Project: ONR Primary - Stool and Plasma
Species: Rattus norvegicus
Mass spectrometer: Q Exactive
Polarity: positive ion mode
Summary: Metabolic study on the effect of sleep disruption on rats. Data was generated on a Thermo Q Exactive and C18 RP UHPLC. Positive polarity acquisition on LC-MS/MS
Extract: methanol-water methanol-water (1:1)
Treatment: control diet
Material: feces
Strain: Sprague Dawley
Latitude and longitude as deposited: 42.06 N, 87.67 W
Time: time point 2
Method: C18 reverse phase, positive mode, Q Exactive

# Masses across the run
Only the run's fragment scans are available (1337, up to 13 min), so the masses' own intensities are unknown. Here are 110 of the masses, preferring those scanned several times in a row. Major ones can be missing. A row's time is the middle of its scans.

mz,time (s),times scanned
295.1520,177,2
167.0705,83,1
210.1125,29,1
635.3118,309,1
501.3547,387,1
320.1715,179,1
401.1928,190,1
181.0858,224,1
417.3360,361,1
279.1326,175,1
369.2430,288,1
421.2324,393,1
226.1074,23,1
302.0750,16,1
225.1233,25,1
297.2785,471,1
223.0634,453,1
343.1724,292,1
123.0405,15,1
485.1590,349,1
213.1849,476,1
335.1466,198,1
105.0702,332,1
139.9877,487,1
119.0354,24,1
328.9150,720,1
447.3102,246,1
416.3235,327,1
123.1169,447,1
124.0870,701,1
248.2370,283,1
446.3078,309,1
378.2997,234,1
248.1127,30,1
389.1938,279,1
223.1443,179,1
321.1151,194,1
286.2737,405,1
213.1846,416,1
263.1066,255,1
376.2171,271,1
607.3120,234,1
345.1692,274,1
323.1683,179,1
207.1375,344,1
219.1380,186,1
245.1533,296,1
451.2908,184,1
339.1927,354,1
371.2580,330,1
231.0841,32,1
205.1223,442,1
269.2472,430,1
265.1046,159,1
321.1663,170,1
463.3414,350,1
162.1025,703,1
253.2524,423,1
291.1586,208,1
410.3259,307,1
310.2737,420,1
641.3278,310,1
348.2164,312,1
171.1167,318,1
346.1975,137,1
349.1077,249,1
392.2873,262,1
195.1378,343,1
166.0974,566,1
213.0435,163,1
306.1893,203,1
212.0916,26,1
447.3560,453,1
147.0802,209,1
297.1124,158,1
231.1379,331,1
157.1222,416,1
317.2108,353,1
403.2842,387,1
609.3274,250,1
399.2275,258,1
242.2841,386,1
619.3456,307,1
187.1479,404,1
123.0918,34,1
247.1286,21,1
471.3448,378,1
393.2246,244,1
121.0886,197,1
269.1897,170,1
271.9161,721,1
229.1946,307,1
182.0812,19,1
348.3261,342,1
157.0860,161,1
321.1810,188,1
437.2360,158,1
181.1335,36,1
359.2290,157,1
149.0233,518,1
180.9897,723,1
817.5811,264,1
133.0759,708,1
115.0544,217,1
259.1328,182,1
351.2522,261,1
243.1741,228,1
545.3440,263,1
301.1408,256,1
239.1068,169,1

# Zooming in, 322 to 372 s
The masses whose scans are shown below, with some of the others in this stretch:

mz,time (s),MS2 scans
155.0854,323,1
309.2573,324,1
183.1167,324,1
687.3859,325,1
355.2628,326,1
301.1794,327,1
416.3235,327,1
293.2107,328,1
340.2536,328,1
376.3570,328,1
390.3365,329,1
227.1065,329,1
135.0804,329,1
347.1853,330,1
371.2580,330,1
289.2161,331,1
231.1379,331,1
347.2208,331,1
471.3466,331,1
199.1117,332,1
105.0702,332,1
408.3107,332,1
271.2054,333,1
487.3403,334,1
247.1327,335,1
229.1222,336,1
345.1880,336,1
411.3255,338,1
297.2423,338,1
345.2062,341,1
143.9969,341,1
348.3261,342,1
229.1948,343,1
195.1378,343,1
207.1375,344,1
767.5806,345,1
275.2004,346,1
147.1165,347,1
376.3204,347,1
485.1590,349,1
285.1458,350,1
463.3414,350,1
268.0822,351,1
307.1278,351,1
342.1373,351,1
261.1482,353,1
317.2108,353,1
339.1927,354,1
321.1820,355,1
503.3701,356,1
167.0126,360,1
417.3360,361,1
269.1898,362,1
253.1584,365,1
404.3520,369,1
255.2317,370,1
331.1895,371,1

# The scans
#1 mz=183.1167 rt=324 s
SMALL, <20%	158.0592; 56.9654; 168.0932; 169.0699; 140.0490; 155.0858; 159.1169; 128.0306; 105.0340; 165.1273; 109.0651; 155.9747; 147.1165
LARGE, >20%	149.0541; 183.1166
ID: Tentative composition C14H15+. Possibly formed in the source. Some main peaks are unassigned, so the spectrum may be mixed.

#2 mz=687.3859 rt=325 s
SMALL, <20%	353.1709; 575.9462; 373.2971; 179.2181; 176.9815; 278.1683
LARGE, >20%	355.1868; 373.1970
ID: Tentative composition C40H56NaO8+.

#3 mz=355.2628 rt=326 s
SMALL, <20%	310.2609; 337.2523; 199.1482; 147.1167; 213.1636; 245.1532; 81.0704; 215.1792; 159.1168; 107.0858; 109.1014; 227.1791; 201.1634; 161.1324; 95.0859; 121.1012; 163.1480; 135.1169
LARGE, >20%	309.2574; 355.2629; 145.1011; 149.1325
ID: Ion formula C24H35O2+; adduct and structure open. (p = 1.00). Likely class: Steroids and steroid derivatives.
Annotated peaks: m/z 81.0704 C6H9+; m/z 95.0859 C7H11+; m/z 107.0858 C8H11+; m/z 109.1014 C8H13+; m/z 121.1012 C9H13+; m/z 135.1169 C10H15+; m/z 145.1011 C11H13+; m/z 147.1167 C11H15+; m/z 149.1325 C11H17+; m/z 159.1168 C12H15+; m/z 161.1324 C12H17+; m/z 163.1480 C12H19+; m/z 199.1482 C15H19+; m/z 201.1634 C15H21+; m/z 213.1636 C16H21+; m/z 215.1792 C16H23+; m/z 227.1791 C17H23+; m/z 245.1532 C16H21O2+; m/z 309.2574 C23H33+ loss of CH2O2; m/z 337.2523 C24H33O+ loss of H2O; m/z 355.2629 C24H35O2+ precursor

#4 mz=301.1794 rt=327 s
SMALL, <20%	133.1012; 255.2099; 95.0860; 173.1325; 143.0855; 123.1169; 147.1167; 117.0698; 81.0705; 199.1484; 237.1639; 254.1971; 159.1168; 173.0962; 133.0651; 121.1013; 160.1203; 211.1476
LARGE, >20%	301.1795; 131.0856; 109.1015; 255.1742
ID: Ion formula C19H25O3+; adduct and structure open. (p = 1.00). Likely class: Prenol lipids.
Annotated peaks: m/z 81.0705 C6H9+; m/z 95.0860 C7H11+; m/z 109.1015 C8H13+; m/z 117.0698 C9H9+; m/z 121.1013 C9H13+; m/z 123.1169 C9H15+; m/z 131.0856 C10H11+; m/z 133.0651 C9H9O+; m/z 133.1012 C10H13+; m/z 143.0855 C11H11+; m/z 147.1167 C11H15+; m/z 159.1168 C12H15+; m/z 173.0962 C12H13O+; m/z 173.1325 C13H17+; m/z 199.1484 C15H19+; m/z 211.1476 C16H19+ loss of C3H6O3; m/z 237.1639 C18H21+ loss of CH2O2 + H2O; m/z 255.1742 C18H23O+ loss of CH2O2; m/z 301.1795 C19H25O3+ precursor

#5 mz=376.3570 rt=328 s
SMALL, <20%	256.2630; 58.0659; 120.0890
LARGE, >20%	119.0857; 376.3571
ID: Ion formula C25H46NO+; adduct and structure open. (p = 0.99). Likely class: Benzene and substituted derivatives.
Annotated peaks: m/z 58.0659 C3H8N+; m/z 119.0857 C9H11+; m/z 256.2630 C16H34NO+; m/z 376.3571 C25H46NO+ precursor
Structure candidates for C25H46NO [M]+, most likely first: CCc1ccc(C[N+](C)(C)CCCCCCCCCCCCCCO)cc1 (in silico) 12%; none of these 88%

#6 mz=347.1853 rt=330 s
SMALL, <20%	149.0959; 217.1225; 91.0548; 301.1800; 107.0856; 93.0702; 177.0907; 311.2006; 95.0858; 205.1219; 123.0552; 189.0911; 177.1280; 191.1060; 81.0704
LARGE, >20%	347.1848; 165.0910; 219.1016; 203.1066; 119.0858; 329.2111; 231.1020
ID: Ion formula C20H27O5+; adduct and structure open. (p = 0.99).
Annotated peaks: m/z 81.0704 C6H9+; m/z 91.0548 C7H7+; m/z 93.0702 C7H9+; m/z 95.0858 C7H11+; m/z 107.0856 C8H11+; m/z 119.0858 C9H11+; m/z 149.0959 C10H13O+; m/z 165.0910 C10H13O2+; m/z 177.0907 C11H13O2+; m/z 177.1280 C12H17O+; m/z 189.0911 C12H13O2+; m/z 191.1060 C12H15O2+; m/z 203.1066 C13H15O2+; m/z 205.1219 C13H17O2+; m/z 217.1225 C14H17O2+; m/z 219.1016 C13H15O3+; m/z 231.1020 C14H15O3+; m/z 301.1800 C19H25O3+ loss of CH2O2; m/z 347.1848 C20H27O5+ precursor

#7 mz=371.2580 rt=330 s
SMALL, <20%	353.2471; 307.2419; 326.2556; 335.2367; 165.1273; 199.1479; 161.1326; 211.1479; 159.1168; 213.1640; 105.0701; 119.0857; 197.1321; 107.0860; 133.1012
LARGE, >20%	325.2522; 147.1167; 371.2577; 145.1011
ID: Ion formula C24H35O3+; adduct and structure open. (p = 1.00). Likely class: Steroids and steroid derivatives.
Annotated peaks: m/z 105.0701 C8H9+; m/z 107.0860 C8H11+; m/z 119.0857 C9H11+; m/z 133.1012 C10H13+; m/z 145.1011 C11H13+; m/z 147.1167 C11H15+; m/z 159.1168 C12H15+; m/z 161.1326 C12H17+; m/z 165.1273 C11H17O+; m/z 197.1321 C15H17+; m/z 199.1479 C15H19+; m/z 211.1479 C16H19+; m/z 213.1640 C16H21+; m/z 307.2419 C23H31+ loss of CH2O2 + H2O; m/z 325.2522 C23H33O+ loss of CH2O2; m/z 335.2367 C24H31O+ loss of 2 H2O; m/z 353.2471 C24H33O2+ loss of H2O; m/z 371.2577 C24H35O3+ precursor

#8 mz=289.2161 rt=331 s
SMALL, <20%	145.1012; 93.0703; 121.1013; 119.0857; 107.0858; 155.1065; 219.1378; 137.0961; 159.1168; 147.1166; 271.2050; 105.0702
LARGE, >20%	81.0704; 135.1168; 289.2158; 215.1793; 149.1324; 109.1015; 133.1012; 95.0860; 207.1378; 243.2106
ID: Ion formula C19H29O2+; adduct and structure open. (p = 1.00).
Annotated peaks: m/z 81.0704 C6H9+; m/z 93.0703 C7H9+; m/z 95.0860 C7H11+; m/z 105.0702 C8H9+; m/z 107.0858 C8H11+; m/z 109.1015 C8H13+; m/z 119.0857 C9H11+; m/z 121.1013 C9H13+; m/z 133.1012 C10H13+; m/z 135.1168 C10H15+; m/z 137.0961 C9H13O+; m/z 145.1012 C11H13+; m/z 147.1166 C11H15+; m/z 149.1324 C11H17+; m/z 155.1065 C9H15O2+; m/z 159.1168 C12H15+; m/z 207.1378 C13H19O2+ loss of C6H10; m/z 215.1793 C16H23+ loss of C3H6O2; m/z 219.1378 C14H19O2+ loss of C5H10; m/z 243.2106 C18H27+ loss of CH2O2; m/z 271.2050 C19H27O+ loss of H2O; m/z 289.2158 C19H29O2+ precursor

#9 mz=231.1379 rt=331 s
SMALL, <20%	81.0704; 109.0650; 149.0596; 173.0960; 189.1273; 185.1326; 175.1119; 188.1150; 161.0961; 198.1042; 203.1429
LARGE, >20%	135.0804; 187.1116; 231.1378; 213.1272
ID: Ion formula C15H19O2+; adduct and structure open. (p = 1.00).
Annotated peaks: m/z 81.0704 C6H9+; m/z 109.0650 C7H9O+; m/z 135.0804 C9H11O+ loss of C6H8O; m/z 149.0596 C9H9O2+ loss of C6H10; m/z 161.0961 C11H13O+ loss of C4H6O; m/z 173.0960 C12H13O+ loss of C3H6O; m/z 175.1119 C12H15O+ loss of C3H4O; m/z 185.1326 C14H17+ loss of CH2O2; m/z 187.1116 C13H15O+ loss of C2H4O; m/z 189.1273 C13H17O+ loss of C2H2O; m/z 203.1429 C14H19O+ loss of CO; m/z 213.1272 C15H17O+ loss of H2O; m/z 231.1378 C15H19O2+ precursor
Structure candidates for C15H20O3 [M+H-H2O]+, most likely first: Cc1ccc2c(c1C)OC(C)(CCC(=O)O)CC2 16%; none of these 84%

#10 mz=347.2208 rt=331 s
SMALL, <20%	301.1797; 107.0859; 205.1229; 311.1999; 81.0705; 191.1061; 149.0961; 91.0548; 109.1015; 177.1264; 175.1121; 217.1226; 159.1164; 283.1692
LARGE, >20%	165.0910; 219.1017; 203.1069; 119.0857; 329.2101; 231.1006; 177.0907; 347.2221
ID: Ion formula C21H31O4+; adduct and structure open. (p = 0.91).
Annotated peaks: m/z 81.0705 C6H9+; m/z 91.0548 C7H7+; m/z 107.0859 C8H11+; m/z 109.1015 C8H13+; m/z 119.0857 C9H11+; m/z 149.0961 C10H13O+; m/z 159.1164 C12H15+; m/z 165.0910 C10H13O2+; m/z 175.1121 C12H15O+; m/z 177.0907 C11H13O2+; m/z 191.1061 C12H15O2+; m/z 203.1069 C13H15O2+; m/z 205.1229 C13H17O2+; m/z 217.1226 C14H17O2+; m/z 219.1017 C13H15O3+; m/z 283.1692 C19H23O2+; m/z 301.1797 C19H25O3+ loss of C2H6O; m/z 311.1999 C21H27O2+ loss of 2 H2O; m/z 347.2221 C21H31O4+ precursor

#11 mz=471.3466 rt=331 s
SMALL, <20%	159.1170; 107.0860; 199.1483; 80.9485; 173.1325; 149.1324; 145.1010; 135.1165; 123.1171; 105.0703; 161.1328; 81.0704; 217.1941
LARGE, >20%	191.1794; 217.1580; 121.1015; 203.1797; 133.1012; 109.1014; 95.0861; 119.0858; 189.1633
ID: Likely formula C30H46O4 ([M+H]+, ion C30H47O4+). (p = 0.91). Likely class: Prenol lipids.
Annotated peaks: m/z 81.0704 C6H9+; m/z 95.0861 C7H11+; m/z 105.0703 C8H9+; m/z 107.0860 C8H11+; m/z 109.1014 C8H13+; m/z 119.0858 C9H11+; m/z 121.1015 C9H13+; m/z 123.1171 C9H15+; m/z 133.1012 C10H13+; m/z 135.1165 C10H15+; m/z 145.1010 C11H13+; m/z 149.1324 C11H17+; m/z 159.1170 C12H15+; m/z 161.1328 C12H17+; m/z 173.1325 C13H17+; m/z 189.1633 C14H21+; m/z 191.1794 C14H23+; m/z 199.1483 C15H19+; m/z 203.1797 C15H23+; m/z 217.1580 C15H21O+

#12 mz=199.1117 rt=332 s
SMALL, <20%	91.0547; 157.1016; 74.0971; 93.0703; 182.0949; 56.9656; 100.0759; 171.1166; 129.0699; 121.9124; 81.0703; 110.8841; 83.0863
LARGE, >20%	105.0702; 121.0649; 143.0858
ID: Ion formula C14H15O+; adduct and structure open. (p = 1.00).
Annotated peaks: m/z 81.0703 C6H9+; m/z 83.0863 C6H11+; m/z 91.0547 C7H7+; m/z 93.0703 C7H9+; m/z 105.0702 C8H9+ loss of C6H6O; m/z 121.0649 C8H9O+ loss of C6H6; m/z 129.0699 C10H9+ loss of C4H6O; m/z 143.0858 C11H11+ loss of C3H4O; m/z 157.1016 C12H13+ loss of C2H2O; m/z 171.1166 C13H15+ loss of CO

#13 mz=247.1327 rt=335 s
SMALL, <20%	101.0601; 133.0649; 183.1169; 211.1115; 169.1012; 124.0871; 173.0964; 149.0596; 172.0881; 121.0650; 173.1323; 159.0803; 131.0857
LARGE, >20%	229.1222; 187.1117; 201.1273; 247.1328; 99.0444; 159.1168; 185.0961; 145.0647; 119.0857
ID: Ion formula C15H19O3+; adduct and structure open. (p = 1.00).
Annotated peaks: m/z 99.0444 C5H7O2+; m/z 101.0601 C5H9O2+; m/z 119.0857 C9H11+; m/z 121.0650 C8H9O+; m/z 131.0857 C10H11+; m/z 133.0649 C9H9O+; m/z 145.0647 C10H9O+; m/z 149.0596 C9H9O2+ loss of C6H10O; m/z 159.0803 C11H11O+ loss of C4H8O2; m/z 159.1168 C12H15+ loss of C3H4O3; m/z 169.1012 C13H13+ loss of C2H6O3; m/z 172.0881 C12H12O+•; m/z 173.0964 C12H13O+ loss of C3H6O2; m/z 173.1323 C13H17+ loss of C2H2O3; m/z 183.1169 C14H15+ loss of CH2O2 + H2O; m/z 185.0961 C13H13O+ loss of C2H6O2; m/z 187.1117 C13H15O+ loss of C2H4O2; m/z 201.1273 C14H17O+ loss of CH2O2; m/z 211.1115 C15H15O+ loss of 2 H2O; m/z 229.1222 C15H17O2+ loss of H2O; m/z 247.1328 C15H19O3+ precursor

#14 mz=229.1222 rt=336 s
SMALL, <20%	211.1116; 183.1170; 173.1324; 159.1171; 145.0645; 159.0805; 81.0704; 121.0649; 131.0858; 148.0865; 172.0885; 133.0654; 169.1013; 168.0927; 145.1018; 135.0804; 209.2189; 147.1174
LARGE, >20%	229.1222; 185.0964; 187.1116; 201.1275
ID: Ion formula C15H17O2+; adduct and structure open. (p = 1.00).
Annotated peaks: m/z 81.0704 C6H9+; m/z 121.0649 C8H9O+; m/z 131.0858 C10H11+ loss of C5H6O2; m/z 133.0654 C9H9O+ loss of C6H8O; m/z 135.0804 C9H11O+ loss of C6H6O; m/z 145.0645 C10H9O+ loss of C5H8O; m/z 145.1018 C11H13+ loss of C4H4O2; m/z 147.1174 C11H15+ loss of C4H2O2; m/z 159.0805 C11H11O+ loss of C4H6O; m/z 159.1171 C12H15+ loss of C3H2O2; m/z 168.0927 C13H12+•; m/z 169.1013 C13H13+ loss of C2H4O2; m/z 172.0885 C12H12O+•; m/z 173.1324 C13H17+ loss of C2O2; m/z 183.1170 C14H15+ loss of CH2O2; m/z 185.0964 C13H13O+ loss of C2H4O; m/z 187.1116 C13H15O+ loss of C2H2O; m/z 201.1275 C14H17O+ loss of CO; m/z 211.1116 C15H15O+ loss of H2O; m/z 229.1222 C15H17O2+ precursor

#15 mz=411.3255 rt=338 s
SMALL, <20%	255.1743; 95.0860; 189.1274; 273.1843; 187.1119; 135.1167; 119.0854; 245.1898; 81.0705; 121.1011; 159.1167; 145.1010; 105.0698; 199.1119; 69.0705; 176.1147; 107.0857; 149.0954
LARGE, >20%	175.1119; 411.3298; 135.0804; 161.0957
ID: Ion formula C28H43O2+; adduct and structure open. (p = 1.00). Likely class: Prenol lipids.
Annotated peaks: m/z 69.0705 C5H9+; m/z 81.0705 C6H9+; m/z 95.0860 C7H11+; m/z 105.0698 C8H9+; m/z 107.0857 C8H11+; m/z 119.0854 C9H11+; m/z 121.1011 C9H13+; m/z 135.0804 C9H11O+; m/z 135.1167 C10H15+; m/z 145.1010 C11H13+; m/z 149.0954 C10H13O+; m/z 159.1167 C12H15+; m/z 161.0957 C11H13O+; m/z 175.1119 C12H15O+; m/z 187.1119 C13H15O+; m/z 189.1274 C13H17O+; m/z 199.1119 C14H15O+; m/z 245.1898 C17H25O+; m/z 255.1743 C18H23O+; m/z 273.1843 C18H25O2+; m/z 411.3298 C28H43O2+ precursor

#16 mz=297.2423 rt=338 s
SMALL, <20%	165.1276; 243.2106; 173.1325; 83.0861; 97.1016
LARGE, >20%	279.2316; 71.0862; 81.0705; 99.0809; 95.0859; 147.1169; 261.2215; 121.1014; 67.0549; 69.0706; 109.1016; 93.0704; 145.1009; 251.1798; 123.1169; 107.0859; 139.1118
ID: Ion formula C18H33O3+; adduct and structure open. (p = 1.00).
Annotated peaks: m/z 67.0549 C5H7+; m/z 69.0706 C5H9+; m/z 71.0862 C5H11+; m/z 81.0705 C6H9+; m/z 83.0861 C6H11+; m/z 93.0704 C7H9+; m/z 95.0859 C7H11+; m/z 97.1016 C7H13+; m/z 99.0809 C6H11O+; m/z 107.0859 C8H11+; m/z 109.1016 C8H13+; m/z 121.1014 C9H13+; m/z 123.1169 C9H15+; m/z 139.1118 C9H15O+; m/z 145.1009 C11H13+; m/z 147.1169 C11H15+; m/z 165.1276 C11H17O+; m/z 243.2106 C18H27+ loss of 3 H2O; m/z 261.2215 C18H29O+ loss of 2 H2O; m/z 279.2316 C18H31O2+ loss of H2O

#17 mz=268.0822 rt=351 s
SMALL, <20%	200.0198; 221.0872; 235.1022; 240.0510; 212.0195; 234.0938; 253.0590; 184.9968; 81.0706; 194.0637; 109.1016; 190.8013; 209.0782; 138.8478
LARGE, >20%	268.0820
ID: Level 4: C13H17NOS2 | [M+H]+.
Annotated peaks: m/z 81.0706 C6H9+; m/z 109.1016 C8H13+; m/z 184.9968 C7H7NOS2+•; m/z 194.0637 C10H12NOS+ loss of C3H6S; m/z 200.0198 C8H10NOS2+ loss of C5H8; m/z 212.0195 C9H10NOS2+ loss of C4H8; m/z 221.0872 C12H15NOS+•; m/z 235.1022 C13H17NOS+•; m/z 240.0510 C11H14NOS2+ loss of C2H4; m/z 253.0590 C12H15NOS2+•; m/z 268.0820 C13H18NOS2+ precursor

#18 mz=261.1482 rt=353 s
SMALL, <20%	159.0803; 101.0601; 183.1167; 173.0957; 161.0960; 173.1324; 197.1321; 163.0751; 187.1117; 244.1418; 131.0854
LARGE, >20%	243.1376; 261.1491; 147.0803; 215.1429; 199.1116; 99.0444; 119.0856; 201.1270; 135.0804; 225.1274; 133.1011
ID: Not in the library, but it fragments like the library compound (CC1C(=O)OC2C3=C(CO)C(=O)C=CC3(C)CCC12) offset by -1.9793 = +CH2 -O. 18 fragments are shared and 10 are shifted. Formula C16H20O3, [M+H]+. Treat the relationship as a lead only.
Annotated peaks: m/z 119.0856 C9H11+; m/z 131.0854 C10H11+; m/z 133.1011 C10H13+; m/z 135.0804 C9H11O+; m/z 147.0803 C10H11O+; m/z 159.0803 C11H11O+; m/z 161.0960 C11H13O+; m/z 173.0957 C12H13O+ loss of C4H8O2; m/z 173.1324 C13H17+ loss of C3H4O3; m/z 183.1167 C14H15+ loss of C2H6O3; m/z 187.1117 C13H15O+ loss of C3H6O2; m/z 197.1321 C15H17+ loss of CH2O2 + H2O; m/z 199.1116 C14H15O+ loss of C2H6O2; m/z 201.1270 C14H17O+ loss of C2H4O2; m/z 215.1429 C15H19O+ loss of CH2O2; m/z 225.1274 C16H17O+ loss of 2 H2O; m/z 243.1376 C16H19O2+ loss of H2O; m/z 261.1491 C16H21O3+ precursor

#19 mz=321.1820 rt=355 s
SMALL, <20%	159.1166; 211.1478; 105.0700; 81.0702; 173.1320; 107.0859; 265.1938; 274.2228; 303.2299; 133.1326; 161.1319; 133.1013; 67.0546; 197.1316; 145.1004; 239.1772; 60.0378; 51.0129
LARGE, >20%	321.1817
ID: Ion formula C20H26NaO2+; adduct and structure open. This ion alone may not settle the call. (p = 0.97).
Annotated peaks: m/z 67.0546 C5H7+; m/z 81.0702 C6H9+; m/z 105.0700 C8H9+; m/z 107.0859 C8H11+; m/z 133.1013 C10H13+; m/z 145.1004 C11H13+; m/z 159.1166 C12H15+; m/z 161.1319 C12H17+; m/z 173.1320 C13H17+; m/z 211.1478 C16H19+; m/z 321.1817 C20H26NaO2+ precursor

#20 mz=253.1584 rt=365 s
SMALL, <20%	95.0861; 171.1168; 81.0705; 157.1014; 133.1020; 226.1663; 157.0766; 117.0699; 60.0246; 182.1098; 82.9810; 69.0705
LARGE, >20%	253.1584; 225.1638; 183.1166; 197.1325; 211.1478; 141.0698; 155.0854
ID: Tentative composition C18H21O+. (p = 0.90).
Annotated peaks: m/z 69.0705 C5H9+; m/z 81.0705 C6H9+; m/z 95.0861 C7H11+; m/z 117.0699 C9H9+; m/z 133.1020 C10H13+; m/z 141.0698 C11H9+; m/z 155.0854 C12H11+ loss of C6H10O; m/z 157.1014 C12H13+ loss of C6H8O; m/z 171.1168 C13H15+ loss of C5H6O; m/z 183.1166 C14H15+ loss of C4H6O; m/z 197.1325 C15H17+ loss of C3H4O; m/z 211.1478 C16H19+ loss of C2H2O; m/z 225.1638 C17H21+ loss of CO; m/z 253.1584 C18H21O+ precursor

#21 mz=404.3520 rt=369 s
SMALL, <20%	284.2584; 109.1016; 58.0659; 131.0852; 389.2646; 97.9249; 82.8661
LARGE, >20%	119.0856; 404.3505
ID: Ion formula C26H46NO2+; adduct and structure open. (p = 0.94).
Annotated peaks: m/z 58.0659 C3H8N+; m/z 109.1016 C8H13+; m/z 119.0856 C9H11+; m/z 131.0852 C10H11+; m/z 284.2584 C17H34NO2+; m/z 404.3505 C26H46NO2+ precursor

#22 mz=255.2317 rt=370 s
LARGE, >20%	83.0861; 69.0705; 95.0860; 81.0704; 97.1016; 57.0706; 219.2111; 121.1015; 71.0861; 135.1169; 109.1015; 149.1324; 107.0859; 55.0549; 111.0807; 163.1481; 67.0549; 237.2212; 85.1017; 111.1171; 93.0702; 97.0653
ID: Ion formula C16H31O2+; adduct and structure open. (p = 1.00). Likely class: Fatty Acyls.
Annotated peaks: m/z 55.0549 C4H7+; m/z 57.0706 C4H9+; m/z 67.0549 C5H7+; m/z 69.0705 C5H9+; m/z 71.0861 C5H11+; m/z 81.0704 C6H9+; m/z 83.0861 C6H11+; m/z 85.1017 C6H13+; m/z 93.0702 C7H9+; m/z 95.0860 C7H11+; m/z 97.0653 C6H9O+; m/z 97.1016 C7H13+; m/z 107.0859 C8H11+; m/z 109.1015 C8H13+; m/z 111.0807 C7H11O+; m/z 111.1171 C8H15+; m/z 121.1015 C9H13+; m/z 135.1169 C10H15+; m/z 219.2111 C16H27+ loss of 2 H2O; m/z 237.2212 C16H29O+ loss of H2O

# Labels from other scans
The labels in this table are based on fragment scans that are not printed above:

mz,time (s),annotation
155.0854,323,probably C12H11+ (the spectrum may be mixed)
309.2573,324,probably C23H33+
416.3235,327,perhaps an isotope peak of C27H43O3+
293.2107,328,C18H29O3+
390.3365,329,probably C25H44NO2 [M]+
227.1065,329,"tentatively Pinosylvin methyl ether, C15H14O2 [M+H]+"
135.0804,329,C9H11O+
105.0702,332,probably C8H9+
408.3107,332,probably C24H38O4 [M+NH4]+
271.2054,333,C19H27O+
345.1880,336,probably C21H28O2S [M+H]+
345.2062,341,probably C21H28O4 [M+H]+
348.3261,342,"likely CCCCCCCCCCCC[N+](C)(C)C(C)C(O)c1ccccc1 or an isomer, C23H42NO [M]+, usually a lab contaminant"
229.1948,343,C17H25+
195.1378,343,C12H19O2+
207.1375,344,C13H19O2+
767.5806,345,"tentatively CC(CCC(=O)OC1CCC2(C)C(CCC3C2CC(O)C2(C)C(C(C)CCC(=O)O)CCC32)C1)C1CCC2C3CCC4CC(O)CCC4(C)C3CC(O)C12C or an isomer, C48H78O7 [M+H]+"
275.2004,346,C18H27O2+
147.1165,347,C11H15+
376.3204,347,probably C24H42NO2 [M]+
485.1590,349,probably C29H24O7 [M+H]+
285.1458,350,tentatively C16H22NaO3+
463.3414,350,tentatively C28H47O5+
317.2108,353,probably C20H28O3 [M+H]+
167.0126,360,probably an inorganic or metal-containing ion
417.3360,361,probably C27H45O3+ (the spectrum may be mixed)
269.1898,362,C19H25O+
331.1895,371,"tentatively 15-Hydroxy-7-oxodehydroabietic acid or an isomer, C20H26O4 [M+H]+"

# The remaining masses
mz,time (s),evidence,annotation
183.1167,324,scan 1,tentatively C14H15+ (the spectrum may be mixed)
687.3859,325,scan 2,tentatively C40H56NaO8+
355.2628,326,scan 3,C24H35O2+
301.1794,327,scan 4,C19H25O3+
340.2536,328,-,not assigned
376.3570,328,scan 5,C25H46NO+
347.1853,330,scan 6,C20H27O5+
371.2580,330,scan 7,C24H35O3+
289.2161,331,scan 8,C19H29O2+
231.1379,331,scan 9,C15H19O2+
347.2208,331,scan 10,C21H31O4+
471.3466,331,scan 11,probably C30H46O4 [M+H]+
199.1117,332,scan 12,C14H15O+
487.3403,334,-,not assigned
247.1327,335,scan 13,C15H19O3+
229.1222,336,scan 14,C15H17O2+
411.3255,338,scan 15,C28H43O2+
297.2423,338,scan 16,C18H33O3+
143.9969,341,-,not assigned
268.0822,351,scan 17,probably C13H17NOS2 [M+H]+
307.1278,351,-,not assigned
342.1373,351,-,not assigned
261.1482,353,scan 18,probably C16H20O3 [M+H]+
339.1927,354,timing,probably [M+Na]+ of the molecule that gives 317.2108 (C20H28O3)
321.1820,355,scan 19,probably C20H26NaO2+
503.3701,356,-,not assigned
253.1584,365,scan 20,tentatively C18H21O+
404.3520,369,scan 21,C26H46NO2+
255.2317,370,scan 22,C16H31O2+

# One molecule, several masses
- At 353 s, 2 masses probably come from one molecule, C20H28O3: 317.2108 [M+H]+ and 339.1927 [M+Na]+.